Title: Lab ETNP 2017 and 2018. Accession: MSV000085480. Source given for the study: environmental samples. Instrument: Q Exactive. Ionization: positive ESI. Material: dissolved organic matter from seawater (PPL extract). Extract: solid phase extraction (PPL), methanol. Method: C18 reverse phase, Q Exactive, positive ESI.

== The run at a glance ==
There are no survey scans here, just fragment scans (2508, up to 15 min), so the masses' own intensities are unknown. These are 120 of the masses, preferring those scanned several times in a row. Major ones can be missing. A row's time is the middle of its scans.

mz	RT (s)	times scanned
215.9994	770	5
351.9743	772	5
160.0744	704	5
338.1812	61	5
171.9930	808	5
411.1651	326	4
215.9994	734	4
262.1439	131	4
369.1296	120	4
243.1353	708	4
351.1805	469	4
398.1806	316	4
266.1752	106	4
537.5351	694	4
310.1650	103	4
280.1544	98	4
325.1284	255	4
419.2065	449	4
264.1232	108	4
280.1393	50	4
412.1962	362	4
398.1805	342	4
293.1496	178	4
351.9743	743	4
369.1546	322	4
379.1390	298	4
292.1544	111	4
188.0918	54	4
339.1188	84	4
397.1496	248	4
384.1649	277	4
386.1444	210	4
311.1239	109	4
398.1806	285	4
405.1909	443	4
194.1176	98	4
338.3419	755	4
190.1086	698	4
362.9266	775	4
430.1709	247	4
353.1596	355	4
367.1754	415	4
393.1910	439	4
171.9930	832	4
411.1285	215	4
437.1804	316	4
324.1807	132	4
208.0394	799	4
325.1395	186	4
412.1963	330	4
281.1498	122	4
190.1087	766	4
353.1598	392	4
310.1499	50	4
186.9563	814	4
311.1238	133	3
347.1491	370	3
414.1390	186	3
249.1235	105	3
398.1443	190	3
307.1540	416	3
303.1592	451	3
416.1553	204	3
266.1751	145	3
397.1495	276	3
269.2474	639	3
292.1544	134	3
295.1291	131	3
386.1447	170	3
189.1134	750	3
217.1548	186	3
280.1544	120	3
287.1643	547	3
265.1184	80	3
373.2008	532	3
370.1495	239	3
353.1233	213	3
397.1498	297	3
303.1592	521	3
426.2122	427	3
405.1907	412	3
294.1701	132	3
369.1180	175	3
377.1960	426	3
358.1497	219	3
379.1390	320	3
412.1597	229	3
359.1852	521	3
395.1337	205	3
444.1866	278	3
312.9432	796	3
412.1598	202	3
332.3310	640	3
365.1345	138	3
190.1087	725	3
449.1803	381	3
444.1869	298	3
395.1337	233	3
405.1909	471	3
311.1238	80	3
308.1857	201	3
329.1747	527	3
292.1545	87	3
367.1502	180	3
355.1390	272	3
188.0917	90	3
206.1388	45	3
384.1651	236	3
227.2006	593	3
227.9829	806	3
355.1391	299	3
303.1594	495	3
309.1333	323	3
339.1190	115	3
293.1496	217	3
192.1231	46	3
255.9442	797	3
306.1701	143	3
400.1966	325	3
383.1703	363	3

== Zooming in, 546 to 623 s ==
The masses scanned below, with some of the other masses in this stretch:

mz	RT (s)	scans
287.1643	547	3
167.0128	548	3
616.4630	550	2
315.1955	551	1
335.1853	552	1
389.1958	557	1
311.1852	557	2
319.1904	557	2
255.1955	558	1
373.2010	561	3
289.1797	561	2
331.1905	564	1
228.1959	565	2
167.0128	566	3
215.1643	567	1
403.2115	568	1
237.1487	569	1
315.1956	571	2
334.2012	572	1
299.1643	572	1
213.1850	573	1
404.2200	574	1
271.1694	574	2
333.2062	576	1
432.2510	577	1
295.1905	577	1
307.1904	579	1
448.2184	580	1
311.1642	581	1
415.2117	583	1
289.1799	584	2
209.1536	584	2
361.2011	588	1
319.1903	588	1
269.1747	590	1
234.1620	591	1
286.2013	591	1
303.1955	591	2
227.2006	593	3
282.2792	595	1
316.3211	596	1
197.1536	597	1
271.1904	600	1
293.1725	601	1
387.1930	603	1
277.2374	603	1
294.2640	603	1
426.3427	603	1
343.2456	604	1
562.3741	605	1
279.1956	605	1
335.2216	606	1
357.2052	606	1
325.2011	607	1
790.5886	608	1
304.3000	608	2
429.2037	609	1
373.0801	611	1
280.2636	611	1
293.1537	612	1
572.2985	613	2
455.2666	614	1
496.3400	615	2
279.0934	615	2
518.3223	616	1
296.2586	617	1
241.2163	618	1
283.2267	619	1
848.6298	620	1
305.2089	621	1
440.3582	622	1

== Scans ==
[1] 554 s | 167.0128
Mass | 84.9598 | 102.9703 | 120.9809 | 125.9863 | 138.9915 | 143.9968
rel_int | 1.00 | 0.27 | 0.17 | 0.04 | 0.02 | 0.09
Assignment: Likely inorganic or metal-containing ion.

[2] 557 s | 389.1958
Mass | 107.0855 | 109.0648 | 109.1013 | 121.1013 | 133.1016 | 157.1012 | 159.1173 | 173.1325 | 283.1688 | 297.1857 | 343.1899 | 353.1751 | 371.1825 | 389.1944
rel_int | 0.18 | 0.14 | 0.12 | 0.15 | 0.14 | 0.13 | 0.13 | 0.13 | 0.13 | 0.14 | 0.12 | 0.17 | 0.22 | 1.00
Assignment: Composition C22H29O6+; not identified further.
Candidates, with the chance of each:
  45% Quassin, COC1=CC(C)C2CC3OC(=O)CC4C(C)=C(OC)C(=O)C(C2(C)C1=O)C34C as [M+H]+
  17% COC1=CC(C)C2CC3OC(=O)C=C4C(C)C5OCOC5C(C43C)C2(C)C1=O as [M+H]+
  6% Gelomulide B, CC(=O)OC1CCC2(C)C(CCC34OC3C3=C(C)C(=O)OC35OC5C24)C1(C)C as [M+H]+
  4% COC1=C(C)C2(O)CC(=O)OC3CC4C(C)CC(O)C(=O)C4(C)C(C)(C1=O)C32C as [M+H-H2O]+
  28% none of these
Annotated peaks:
  107.0855: C8H11+
  109.0648: C7H9O+
  109.1013: C8H13+
  121.1013: C9H13+
  133.1016: C10H13+
  157.1012: C12H13+
  159.1173: C12H15+
  173.1325: C13H17+
  283.1688: C19H23O2+
  297.1857: C20H25O2+ loss of C2H4O4
  343.1899: C21H27O4+ loss of CH2O2
  353.1751: C22H25O4+ loss of 2 H2O
  389.1944: precursor

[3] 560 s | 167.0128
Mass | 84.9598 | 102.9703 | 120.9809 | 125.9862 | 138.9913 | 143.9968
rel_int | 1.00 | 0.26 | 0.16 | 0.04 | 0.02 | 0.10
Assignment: Likely inorganic or metal-containing ion.

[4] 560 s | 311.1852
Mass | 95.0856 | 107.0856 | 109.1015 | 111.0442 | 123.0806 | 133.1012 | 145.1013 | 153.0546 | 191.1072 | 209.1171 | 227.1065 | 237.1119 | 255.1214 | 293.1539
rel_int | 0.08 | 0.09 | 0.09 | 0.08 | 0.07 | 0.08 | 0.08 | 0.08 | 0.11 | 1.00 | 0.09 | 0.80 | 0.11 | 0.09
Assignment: Likely formula C17H26O5 ([M+H]+, ion C17H27O5+).
Annotated peaks:
  95.0856: C7H11+
  107.0856: C8H11+
  109.1015: C8H13+
  111.0442: C6H7O2+
  123.0806: C8H11O+
  133.1012: C10H13+
  145.1013: C11H13+
  153.0546: C8H9O3+
  191.1072: C12H15O2+
  209.1171: C12H17O3+
  227.1065: C15H15O2+
  237.1119: C13H17O4+ loss of C4H10O

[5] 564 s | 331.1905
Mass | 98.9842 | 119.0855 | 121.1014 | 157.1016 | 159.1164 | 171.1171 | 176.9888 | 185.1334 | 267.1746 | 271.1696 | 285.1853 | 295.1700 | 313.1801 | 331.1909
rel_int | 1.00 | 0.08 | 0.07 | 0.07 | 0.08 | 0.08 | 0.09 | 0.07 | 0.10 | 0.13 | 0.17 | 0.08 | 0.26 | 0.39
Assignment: Composition C20H27O4+; not identified further.

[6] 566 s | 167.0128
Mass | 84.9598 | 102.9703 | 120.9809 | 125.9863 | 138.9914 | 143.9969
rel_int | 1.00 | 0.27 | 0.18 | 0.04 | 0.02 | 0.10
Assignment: Likely inorganic or metal-containing ion.

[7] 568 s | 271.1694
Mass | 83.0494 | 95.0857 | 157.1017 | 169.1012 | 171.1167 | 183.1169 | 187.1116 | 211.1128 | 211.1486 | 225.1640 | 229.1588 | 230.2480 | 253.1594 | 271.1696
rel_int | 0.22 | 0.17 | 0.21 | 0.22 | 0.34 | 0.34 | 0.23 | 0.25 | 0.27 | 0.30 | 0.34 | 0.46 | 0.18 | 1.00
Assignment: Composition C18H23O2+; not identified further.
Annotated peaks:
  83.0494: C5H7O+
  95.0857: C7H11+
  157.1017: C12H13+
  169.1012: C13H13+
  171.1167: C13H15+
  183.1169: C14H15+ loss of C4H8O2
  187.1116: C13H15O+ loss of C5H8O
  211.1128: C15H15O+ loss of C3H8O
  211.1486: C16H19+ loss of C2H4O2
  225.1640: C17H21+ loss of CH2O2
  229.1588: C16H21O+ loss of C2H2O
  253.1594: C18H21O+ loss of H2O
  271.1696: precursor

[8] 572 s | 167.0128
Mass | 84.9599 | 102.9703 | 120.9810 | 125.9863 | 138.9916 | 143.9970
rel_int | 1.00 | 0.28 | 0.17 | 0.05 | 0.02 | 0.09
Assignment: Likely inorganic or metal-containing ion.

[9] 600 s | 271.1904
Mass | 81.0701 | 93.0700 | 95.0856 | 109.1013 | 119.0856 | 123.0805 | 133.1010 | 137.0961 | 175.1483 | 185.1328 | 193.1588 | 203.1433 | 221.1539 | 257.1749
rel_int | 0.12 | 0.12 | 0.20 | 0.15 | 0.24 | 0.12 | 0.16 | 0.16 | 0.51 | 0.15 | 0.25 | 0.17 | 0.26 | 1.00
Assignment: Tentatively the lipid FA 14:2;O2 methyl ester (C15H26O4, [M+H]+).
Annotated peaks:
  81.0701: C6H9+
  93.0700: C7H9+
  95.0856: C7H11+
  109.1013: C8H13+
  119.0856: C9H11+
  123.0805: C8H11O+
  133.1010: C10H13+
  137.0961: C9H13O+
  175.1483: C13H19+
  185.1328: C14H17+
  193.1588: C13H21O+ loss of C2H6O3
  203.1433: C14H19O+
  221.1539: C14H21O2+
  257.1749: C14H25O4+ loss of CH2

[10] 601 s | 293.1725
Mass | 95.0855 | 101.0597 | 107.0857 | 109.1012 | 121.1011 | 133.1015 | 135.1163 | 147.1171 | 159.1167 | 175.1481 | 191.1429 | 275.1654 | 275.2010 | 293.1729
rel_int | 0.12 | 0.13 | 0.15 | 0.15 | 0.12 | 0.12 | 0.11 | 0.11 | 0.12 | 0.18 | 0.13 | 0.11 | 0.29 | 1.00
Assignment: Elutes with scan 9, and the two masses fit one molecule, C15H26O4, as [M+H]+ there and [M+Na]+ here. That would make the ion C15H26NaO4+.
Annotated peaks:
  95.0855: C7H11+
  101.0597: C5H9O2+
  107.0857: C8H11+
  109.1012: C8H13+
  121.1011: C9H13+
  133.1015: C10H13+
  135.1163: C10H15+
  147.1171: C11H15+
  159.1167: C12H15+
  175.1481: C13H19+
  191.1429: C13H19O+
  293.1729: precursor

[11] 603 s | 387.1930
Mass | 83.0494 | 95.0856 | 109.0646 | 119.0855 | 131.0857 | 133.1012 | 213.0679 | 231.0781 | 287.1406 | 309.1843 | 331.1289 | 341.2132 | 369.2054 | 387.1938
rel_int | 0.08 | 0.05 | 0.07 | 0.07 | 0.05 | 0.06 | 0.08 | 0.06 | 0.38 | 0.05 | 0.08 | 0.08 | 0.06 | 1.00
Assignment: Tentative composition C21H27N2O5+. A better scan would help confirm this.

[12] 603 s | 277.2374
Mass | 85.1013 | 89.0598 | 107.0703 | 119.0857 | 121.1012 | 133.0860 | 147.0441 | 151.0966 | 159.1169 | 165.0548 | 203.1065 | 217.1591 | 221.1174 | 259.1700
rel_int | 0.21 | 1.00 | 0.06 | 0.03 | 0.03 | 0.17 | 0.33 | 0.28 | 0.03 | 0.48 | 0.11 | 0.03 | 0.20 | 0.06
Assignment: Tentatively 2-[2-(2-nonoxyethoxy)ethoxy]ethanol, CCCCCCCCCOCCOCCOCCO (C15H32O4, [M+H]+). Class: Organooxygen compounds.
Candidates for C15H32O4 [M+H]+, with the chance of each:
  61% 2-[2-(2-nonoxyethoxy)ethoxy]ethanol, CCCCCCCCCOCCOCCOCCO
  39% none of these
Annotated peaks:
  85.1013: C6H13+
  107.0703: C4H11O3+
  151.0966: C6H15O4+

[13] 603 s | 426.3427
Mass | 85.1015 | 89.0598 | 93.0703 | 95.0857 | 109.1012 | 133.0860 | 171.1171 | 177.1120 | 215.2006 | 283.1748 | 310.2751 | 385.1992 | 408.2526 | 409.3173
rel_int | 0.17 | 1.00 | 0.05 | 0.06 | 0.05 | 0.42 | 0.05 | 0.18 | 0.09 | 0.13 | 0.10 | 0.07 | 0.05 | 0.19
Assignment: Tentatively CCCCCCCCCOCCOCCOCCOCCOCCOCCO (C21H44O7, [M+NH4]+). Class: Organooxygen compounds.
Candidates for C21H44O7 [M+NH4]+, with the chance of each:
  62% CCCCCCCCCOCCOCCOCCOCCOCCOCCO
  38% none of these
Annotated peaks:
  85.1015: C6H13+
  89.0598: C4H9O2+
  93.0703: C7H9+
  95.0857: C7H11+
  109.1012: C8H13+
  133.0860: C6H13O3+
  171.1171: C13H15+
  177.1120: C8H17O4+
  215.2006: C13H27O2+
  283.1748: C12H27O7+
  310.2751: C19H36NO2+
  409.3173: C21H45O7+ loss of NH3

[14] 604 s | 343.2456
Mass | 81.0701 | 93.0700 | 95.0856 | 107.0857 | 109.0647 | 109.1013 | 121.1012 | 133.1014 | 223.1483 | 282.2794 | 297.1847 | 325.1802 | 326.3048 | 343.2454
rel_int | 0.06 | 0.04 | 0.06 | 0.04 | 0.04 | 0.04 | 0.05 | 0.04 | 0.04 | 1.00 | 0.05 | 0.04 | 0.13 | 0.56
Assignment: Composition C17H36NaO5+; not identified further. This ion alone may not settle the call. Some main peaks are unassigned, so the spectrum may be mixed.

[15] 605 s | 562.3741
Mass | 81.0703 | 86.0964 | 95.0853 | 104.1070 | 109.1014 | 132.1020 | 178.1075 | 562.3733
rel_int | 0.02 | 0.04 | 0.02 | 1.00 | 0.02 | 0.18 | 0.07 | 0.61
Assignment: Tentatively LDGCC 22:6, CCC=CCC=CCC=CCC=CCC=CCC=CCCC(=O)OCC(O)COC(OCC[N+](C)(C)C)C(=O)[O-] or a related isomer (C32H51NO7, [M+H]+).
Annotated peaks:
  104.1070: C5H14NO+
  132.1020: C6H14NO2+
  178.1075: C7H16NO4+
  562.3733: precursor

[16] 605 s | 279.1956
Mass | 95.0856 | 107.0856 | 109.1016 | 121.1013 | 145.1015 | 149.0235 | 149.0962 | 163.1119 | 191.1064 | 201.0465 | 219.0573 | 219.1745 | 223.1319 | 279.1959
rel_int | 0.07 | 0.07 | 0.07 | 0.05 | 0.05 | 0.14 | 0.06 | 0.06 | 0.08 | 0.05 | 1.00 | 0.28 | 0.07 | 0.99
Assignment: Composition C17H27O3+; not identified further.

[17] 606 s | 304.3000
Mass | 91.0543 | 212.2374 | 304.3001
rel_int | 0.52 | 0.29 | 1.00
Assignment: [M]+ of C21H38N: Benzododecinium, CCCCCCCCCCCC[N+](C)(C)Cc1ccccc1, or an isomer much like it. Class: Benzene and substituted derivatives.
Annotated peaks:
  91.0543: C7H7+
  212.2374: C14H30N+ loss of C7H8
  304.3001: precursor

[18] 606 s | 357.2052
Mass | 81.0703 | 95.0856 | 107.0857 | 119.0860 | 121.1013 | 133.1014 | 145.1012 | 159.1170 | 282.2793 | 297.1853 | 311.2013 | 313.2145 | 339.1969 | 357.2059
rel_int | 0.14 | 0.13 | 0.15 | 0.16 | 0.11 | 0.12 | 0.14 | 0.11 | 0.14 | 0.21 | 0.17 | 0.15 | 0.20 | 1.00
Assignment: Composition C22H29O4+; not identified further. A better scan would help confirm this.
Annotated peaks:
  81.0703: C6H9+
  95.0856: C7H11+
  107.0857: C8H11+
  119.0860: C9H11+
  121.1013: C9H13+
  133.1014: C10H13+
  145.1012: C11H13+
  159.1170: C12H15+
  297.1853: C20H25O2+ loss of C2H4O2
  311.2013: C21H27O2+ loss of CH2O2
  357.2059: precursor

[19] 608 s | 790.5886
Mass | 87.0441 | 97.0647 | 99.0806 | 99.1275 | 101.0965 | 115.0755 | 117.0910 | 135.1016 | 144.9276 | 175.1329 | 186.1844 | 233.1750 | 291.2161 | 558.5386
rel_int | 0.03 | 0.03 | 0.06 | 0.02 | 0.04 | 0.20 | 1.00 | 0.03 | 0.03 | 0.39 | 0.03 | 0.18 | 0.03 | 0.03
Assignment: [M+NH4]+ of C39H80O14, probably CC(O)COC(C)COC(C)COC(C)COC(C)COC(C)COC(C)COC(C)COC(C)COC(C)COC(C)COC(C)COC(C)CO. Class: Organooxygen compounds.
Candidates for C39H80O14 [M+NH4]+, with the chance of each:
  76% CC(O)COC(C)COC(C)COC(C)COC(C)COC(C)COC(C)COC(C)COC(C)COC(C)COC(C)COC(C)COC(C)CO
  24% none of these
Annotated peaks:
  99.0806: C6H11O+
  101.0965: C6H13O+
  115.0755: C6H11O2+
  117.0910: C6H13O2+
  175.1329: C9H19O3+
  233.1750: C12H25O4+

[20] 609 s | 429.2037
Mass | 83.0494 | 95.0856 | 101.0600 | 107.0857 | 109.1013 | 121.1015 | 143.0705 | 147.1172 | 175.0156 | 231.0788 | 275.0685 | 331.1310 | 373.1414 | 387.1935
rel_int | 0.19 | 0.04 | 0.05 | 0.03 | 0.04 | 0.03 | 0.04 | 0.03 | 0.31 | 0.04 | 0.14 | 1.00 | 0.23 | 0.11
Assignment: Mass differences fit C2H2O to 387.1935, C4H8 to 373.1414. Ranked ion formulas (unconfirmed): C21H34O7P+ 0.73; C26H30NaO4+ 0.13. If right, neutral C21H33O7P, [M+H]+. Assuming C21H34O7P+: fragments: 387.1935 C19H32O6P+, 373.1414 C17H26O7P+, 331.1310 C15H24O6P+, 275.0685 C11H16O6P+, 231.0788 C10H16O4P+, 175.0156 C6H8O4P+, 143.0705 C7H11O3+, 101.0600 C5H9O2+, 83.0494 C5H7O+.

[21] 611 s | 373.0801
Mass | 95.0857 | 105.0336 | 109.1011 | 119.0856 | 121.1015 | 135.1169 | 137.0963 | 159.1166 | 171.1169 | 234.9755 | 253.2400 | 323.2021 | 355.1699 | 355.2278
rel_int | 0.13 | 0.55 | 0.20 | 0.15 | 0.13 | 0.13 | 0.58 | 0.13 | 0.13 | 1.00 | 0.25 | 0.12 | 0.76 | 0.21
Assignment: Fragments with one fitting formula: 171.1169 C13H15+, 159.1166 C12H15+, 137.0963 C9H13O+, 135.1169 C10H15+, 121.1015 C9H13+, 119.0856 C9H11+, 109.1011 C8H13+, 95.0857 C7H11+.

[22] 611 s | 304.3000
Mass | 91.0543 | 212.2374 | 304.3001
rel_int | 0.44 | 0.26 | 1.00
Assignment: [M]+ of C21H38N: Benzododecinium, CCCCCCCCCCCC[N+](C)(C)Cc1ccccc1, or an isomer much like it. Class: Benzene and substituted derivatives.
Annotated peaks:
  91.0543: C7H7+
  212.2374: C14H30N+ loss of C7H8
  304.3001: precursor

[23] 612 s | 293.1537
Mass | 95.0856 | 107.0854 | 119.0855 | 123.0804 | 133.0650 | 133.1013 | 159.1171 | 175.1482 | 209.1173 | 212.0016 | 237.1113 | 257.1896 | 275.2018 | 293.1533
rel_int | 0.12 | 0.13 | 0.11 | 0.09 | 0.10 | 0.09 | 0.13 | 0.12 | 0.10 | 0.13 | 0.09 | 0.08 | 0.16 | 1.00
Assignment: Composition C20H21O2+; not identified further. This ion alone may not settle the call.
Annotated peaks:
  95.0856: C7H11+
  107.0854: C8H11+
  119.0855: C9H11+
  123.0804: C8H11O+
  133.0650: C9H9O+
  133.1013: C10H13+
  159.1171: C12H15+
  293.1533: precursor

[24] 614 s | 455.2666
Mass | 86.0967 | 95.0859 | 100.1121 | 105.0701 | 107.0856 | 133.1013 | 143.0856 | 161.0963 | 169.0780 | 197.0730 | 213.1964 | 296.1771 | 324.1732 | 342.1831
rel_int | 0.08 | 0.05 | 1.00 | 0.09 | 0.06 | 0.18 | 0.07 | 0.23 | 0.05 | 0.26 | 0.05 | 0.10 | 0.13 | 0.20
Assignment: Fragments with one fitting formula: 143.0856 C11H11+, 133.1013 C10H13+, 107.0856 C8H11+, 105.0701 C8H9+, 100.1121 C6H14N+, 86.0967 C5H12N+.

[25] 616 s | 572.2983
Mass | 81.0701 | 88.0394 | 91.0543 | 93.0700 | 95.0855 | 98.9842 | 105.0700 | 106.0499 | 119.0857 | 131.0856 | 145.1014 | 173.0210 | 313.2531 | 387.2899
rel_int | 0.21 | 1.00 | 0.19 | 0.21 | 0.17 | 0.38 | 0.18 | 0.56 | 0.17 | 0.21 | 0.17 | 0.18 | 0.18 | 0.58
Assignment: Tentatively the lipid LPS 22:5 (C28H46NO9P, [M+H]+).
Annotated peaks:
  81.0701: C6H9+
  88.0394: C3H6NO2+
  91.0543: C7H7+
  93.0700: C7H9+
  95.0855: C7H11+
  98.9842: H4O4P+
  105.0700: C8H9+
  106.0499: C3H8NO3+
  119.0857: C9H11+
  131.0856: C10H11+
  145.1014: C11H13+
  173.0210: C3H10O6P+
  313.2531: C22H33O+
  387.2899: C25H39O3+

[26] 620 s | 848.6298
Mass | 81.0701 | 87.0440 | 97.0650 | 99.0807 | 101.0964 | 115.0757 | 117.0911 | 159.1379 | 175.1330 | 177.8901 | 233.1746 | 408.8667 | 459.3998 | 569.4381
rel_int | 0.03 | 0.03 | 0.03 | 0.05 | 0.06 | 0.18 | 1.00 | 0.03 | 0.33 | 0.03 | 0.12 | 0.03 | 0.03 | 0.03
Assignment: [M+NH4]+ of C42H86O15, probably CC(O)COC(C)COC(C)COC(C)COC(C)COC(C)COC(C)COC(C)COC(C)COC(C)COC(C)COC(C)COC(C)COC(C)CO. Class: Organooxygen compounds.
Candidates for C42H86O15 [M+NH4]+, with the chance of each:
  78% CC(O)COC(C)COC(C)COC(C)COC(C)COC(C)COC(C)COC(C)COC(C)COC(C)COC(C)COC(C)COC(C)COC(C)CO
  22% none of these
Annotated peaks:
  99.0807: C6H11O+
  101.0964: C6H13O+
  115.0757: C6H11O2+
  117.0911: C6H13O2+
  175.1330: C9H19O3+
  233.1746: C12H25O4+

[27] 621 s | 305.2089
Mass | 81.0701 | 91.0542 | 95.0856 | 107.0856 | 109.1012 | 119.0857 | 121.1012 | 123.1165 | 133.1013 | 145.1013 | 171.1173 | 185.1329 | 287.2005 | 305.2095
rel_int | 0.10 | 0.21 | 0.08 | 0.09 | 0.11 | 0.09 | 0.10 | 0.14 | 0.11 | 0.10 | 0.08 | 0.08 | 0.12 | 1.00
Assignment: Tentative composition C17H30NaO3+. This ion alone may not settle the call.
Annotated peaks:
  81.0701: C6H9+
  91.0542: C7H7+
  95.0856: C7H11+
  107.0856: C8H11+
  109.1012: C8H13+
  119.0857: C9H11+
  121.1012: C9H13+
  123.1165: C9H15+
  133.1013: C10H13+
  145.1013: C11H13+
  185.1329: C14H17+
  305.2095: precursor

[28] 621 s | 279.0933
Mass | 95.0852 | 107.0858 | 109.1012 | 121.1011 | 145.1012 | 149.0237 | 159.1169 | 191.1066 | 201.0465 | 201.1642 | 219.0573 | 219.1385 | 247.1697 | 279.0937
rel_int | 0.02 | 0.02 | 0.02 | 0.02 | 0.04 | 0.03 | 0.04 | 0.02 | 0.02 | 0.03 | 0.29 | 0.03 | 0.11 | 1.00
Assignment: Composition C18H16OP+; not identified further.

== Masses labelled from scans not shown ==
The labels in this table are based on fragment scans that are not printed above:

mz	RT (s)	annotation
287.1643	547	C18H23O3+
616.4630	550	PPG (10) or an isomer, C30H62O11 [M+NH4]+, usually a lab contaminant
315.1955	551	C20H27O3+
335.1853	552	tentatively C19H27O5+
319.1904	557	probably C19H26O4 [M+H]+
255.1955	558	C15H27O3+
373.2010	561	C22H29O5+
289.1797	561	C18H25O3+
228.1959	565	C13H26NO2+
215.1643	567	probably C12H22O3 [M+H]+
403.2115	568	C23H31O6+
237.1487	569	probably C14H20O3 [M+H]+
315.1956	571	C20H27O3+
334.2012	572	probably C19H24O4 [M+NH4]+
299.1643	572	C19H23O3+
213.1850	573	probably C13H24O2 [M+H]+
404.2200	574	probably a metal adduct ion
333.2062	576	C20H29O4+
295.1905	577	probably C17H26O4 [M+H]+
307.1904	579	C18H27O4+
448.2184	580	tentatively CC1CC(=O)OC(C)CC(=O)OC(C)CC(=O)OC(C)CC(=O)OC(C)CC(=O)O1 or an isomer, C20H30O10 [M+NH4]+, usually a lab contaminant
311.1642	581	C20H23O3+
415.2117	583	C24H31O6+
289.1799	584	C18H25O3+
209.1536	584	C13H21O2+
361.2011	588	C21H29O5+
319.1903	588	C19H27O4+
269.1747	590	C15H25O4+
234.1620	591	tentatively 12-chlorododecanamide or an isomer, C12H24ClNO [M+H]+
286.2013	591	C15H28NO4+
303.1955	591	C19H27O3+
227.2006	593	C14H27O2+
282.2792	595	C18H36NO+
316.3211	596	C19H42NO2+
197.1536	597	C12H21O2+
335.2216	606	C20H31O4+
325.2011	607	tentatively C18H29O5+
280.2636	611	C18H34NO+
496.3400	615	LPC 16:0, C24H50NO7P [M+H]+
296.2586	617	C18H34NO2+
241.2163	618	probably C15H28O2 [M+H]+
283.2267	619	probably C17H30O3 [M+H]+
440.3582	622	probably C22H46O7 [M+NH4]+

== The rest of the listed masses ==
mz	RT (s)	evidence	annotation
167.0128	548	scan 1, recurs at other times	probably an inorganic or metal-containing ion (perhaps background, or a peak's tail)
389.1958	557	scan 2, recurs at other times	C22H29O6+ (perhaps background, or a peak's tail)
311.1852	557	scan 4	probably C17H26O5 [M+H]+
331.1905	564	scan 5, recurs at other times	probably C20H27O4+ (perhaps background, or a peak's tail)
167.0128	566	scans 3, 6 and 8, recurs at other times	probably an inorganic or metal-containing ion (perhaps background, or a peak's tail)
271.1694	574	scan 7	C18H23O2+
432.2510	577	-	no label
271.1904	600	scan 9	tentatively FA 14:2;O2 methyl ester, C15H26O4 [M+H]+
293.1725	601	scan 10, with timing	probably [M+Na]+ of the molecule that gives 271.1904 (tentatively FA 14:2;O2 methyl ester)
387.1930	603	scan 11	tentatively C21H27N2O5+
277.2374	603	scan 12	tentatively 2-[2-(2-nonoxyethoxy)ethoxy]ethanol, C15H32O4 [M+H]+, usually a lab contaminant
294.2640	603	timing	probably [M+NH4]+ of the molecule that gives 277.2374 (tentatively 2-[2-(2-nonoxyethoxy)ethoxy]ethanol), usually a lab contaminant
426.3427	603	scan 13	tentatively CCCCCCCCCOCCOCCOCCOCCOCCOCCO, C21H44O7 [M+NH4]+, usually a lab contaminant
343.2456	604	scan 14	probably C17H36NaO5+ (the spectrum may be mixed)
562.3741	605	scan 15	tentatively LDGCC 22:6 or an isomer, C32H51NO7 [M+H]+
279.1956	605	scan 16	probably C17H27O3+
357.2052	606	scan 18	probably C22H29O4+
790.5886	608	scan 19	likely CC(O)COC(C)COC(C)COC(C)COC(C)COC(C)COC(C)COC(C)COC(C)COC(C)COC(C)COC(C)COC(C)CO, C39H80O14 [M+NH4]+, usually a lab contaminant
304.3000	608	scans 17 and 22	Benzododecinium or an isomer, C21H38N [M]+, usually a lab contaminant
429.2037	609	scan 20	no label
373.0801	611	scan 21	no label
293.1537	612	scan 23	probably C20H21O2+
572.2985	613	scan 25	tentatively LPS 22:5, C28H46NO9P [M+H]+
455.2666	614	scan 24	no label
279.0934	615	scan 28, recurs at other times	probably C18H16OP+ (perhaps background, or a peak's tail)
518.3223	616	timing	probably [M+Na]+ of the molecule that gives 496.3400 (LPC 16:0)
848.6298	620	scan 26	likely CC(O)COC(C)COC(C)COC(C)COC(C)COC(C)COC(C)COC(C)COC(C)COC(C)COC(C)COC(C)COC(C)COC(C)CO, C42H86O15 [M+NH4]+, usually a lab contaminant
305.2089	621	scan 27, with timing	probably [M+Na]+ of the molecule that gives 283.2267 (C17H30O3)

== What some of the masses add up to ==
- At 600 s, 2 masses probably come from one molecule, tentatively FA 14:2;O2 methyl ester (C15H26O4): 271.1904 [M+H]+ and 293.1725 [M+Na]+.
- At 603 s, 2 masses probably come from one molecule, tentatively 2-[2-(2-nonoxyethoxy)ethoxy]ethanol (C15H32O4), usually a lab contaminant: 277.2374 [M+H]+ and 294.2640 [M+NH4]+.
- At 615 s, 2 masses probably come from one molecule, LPC 16:0 (C24H50NO7P): 496.3400 [M+H]+ and 518.3223 [M+Na]+.
- At 619 s, 2 masses probably come from one molecule, C17H30O3: 283.2267 [M+H]+ and 305.2089 [M+Na]+.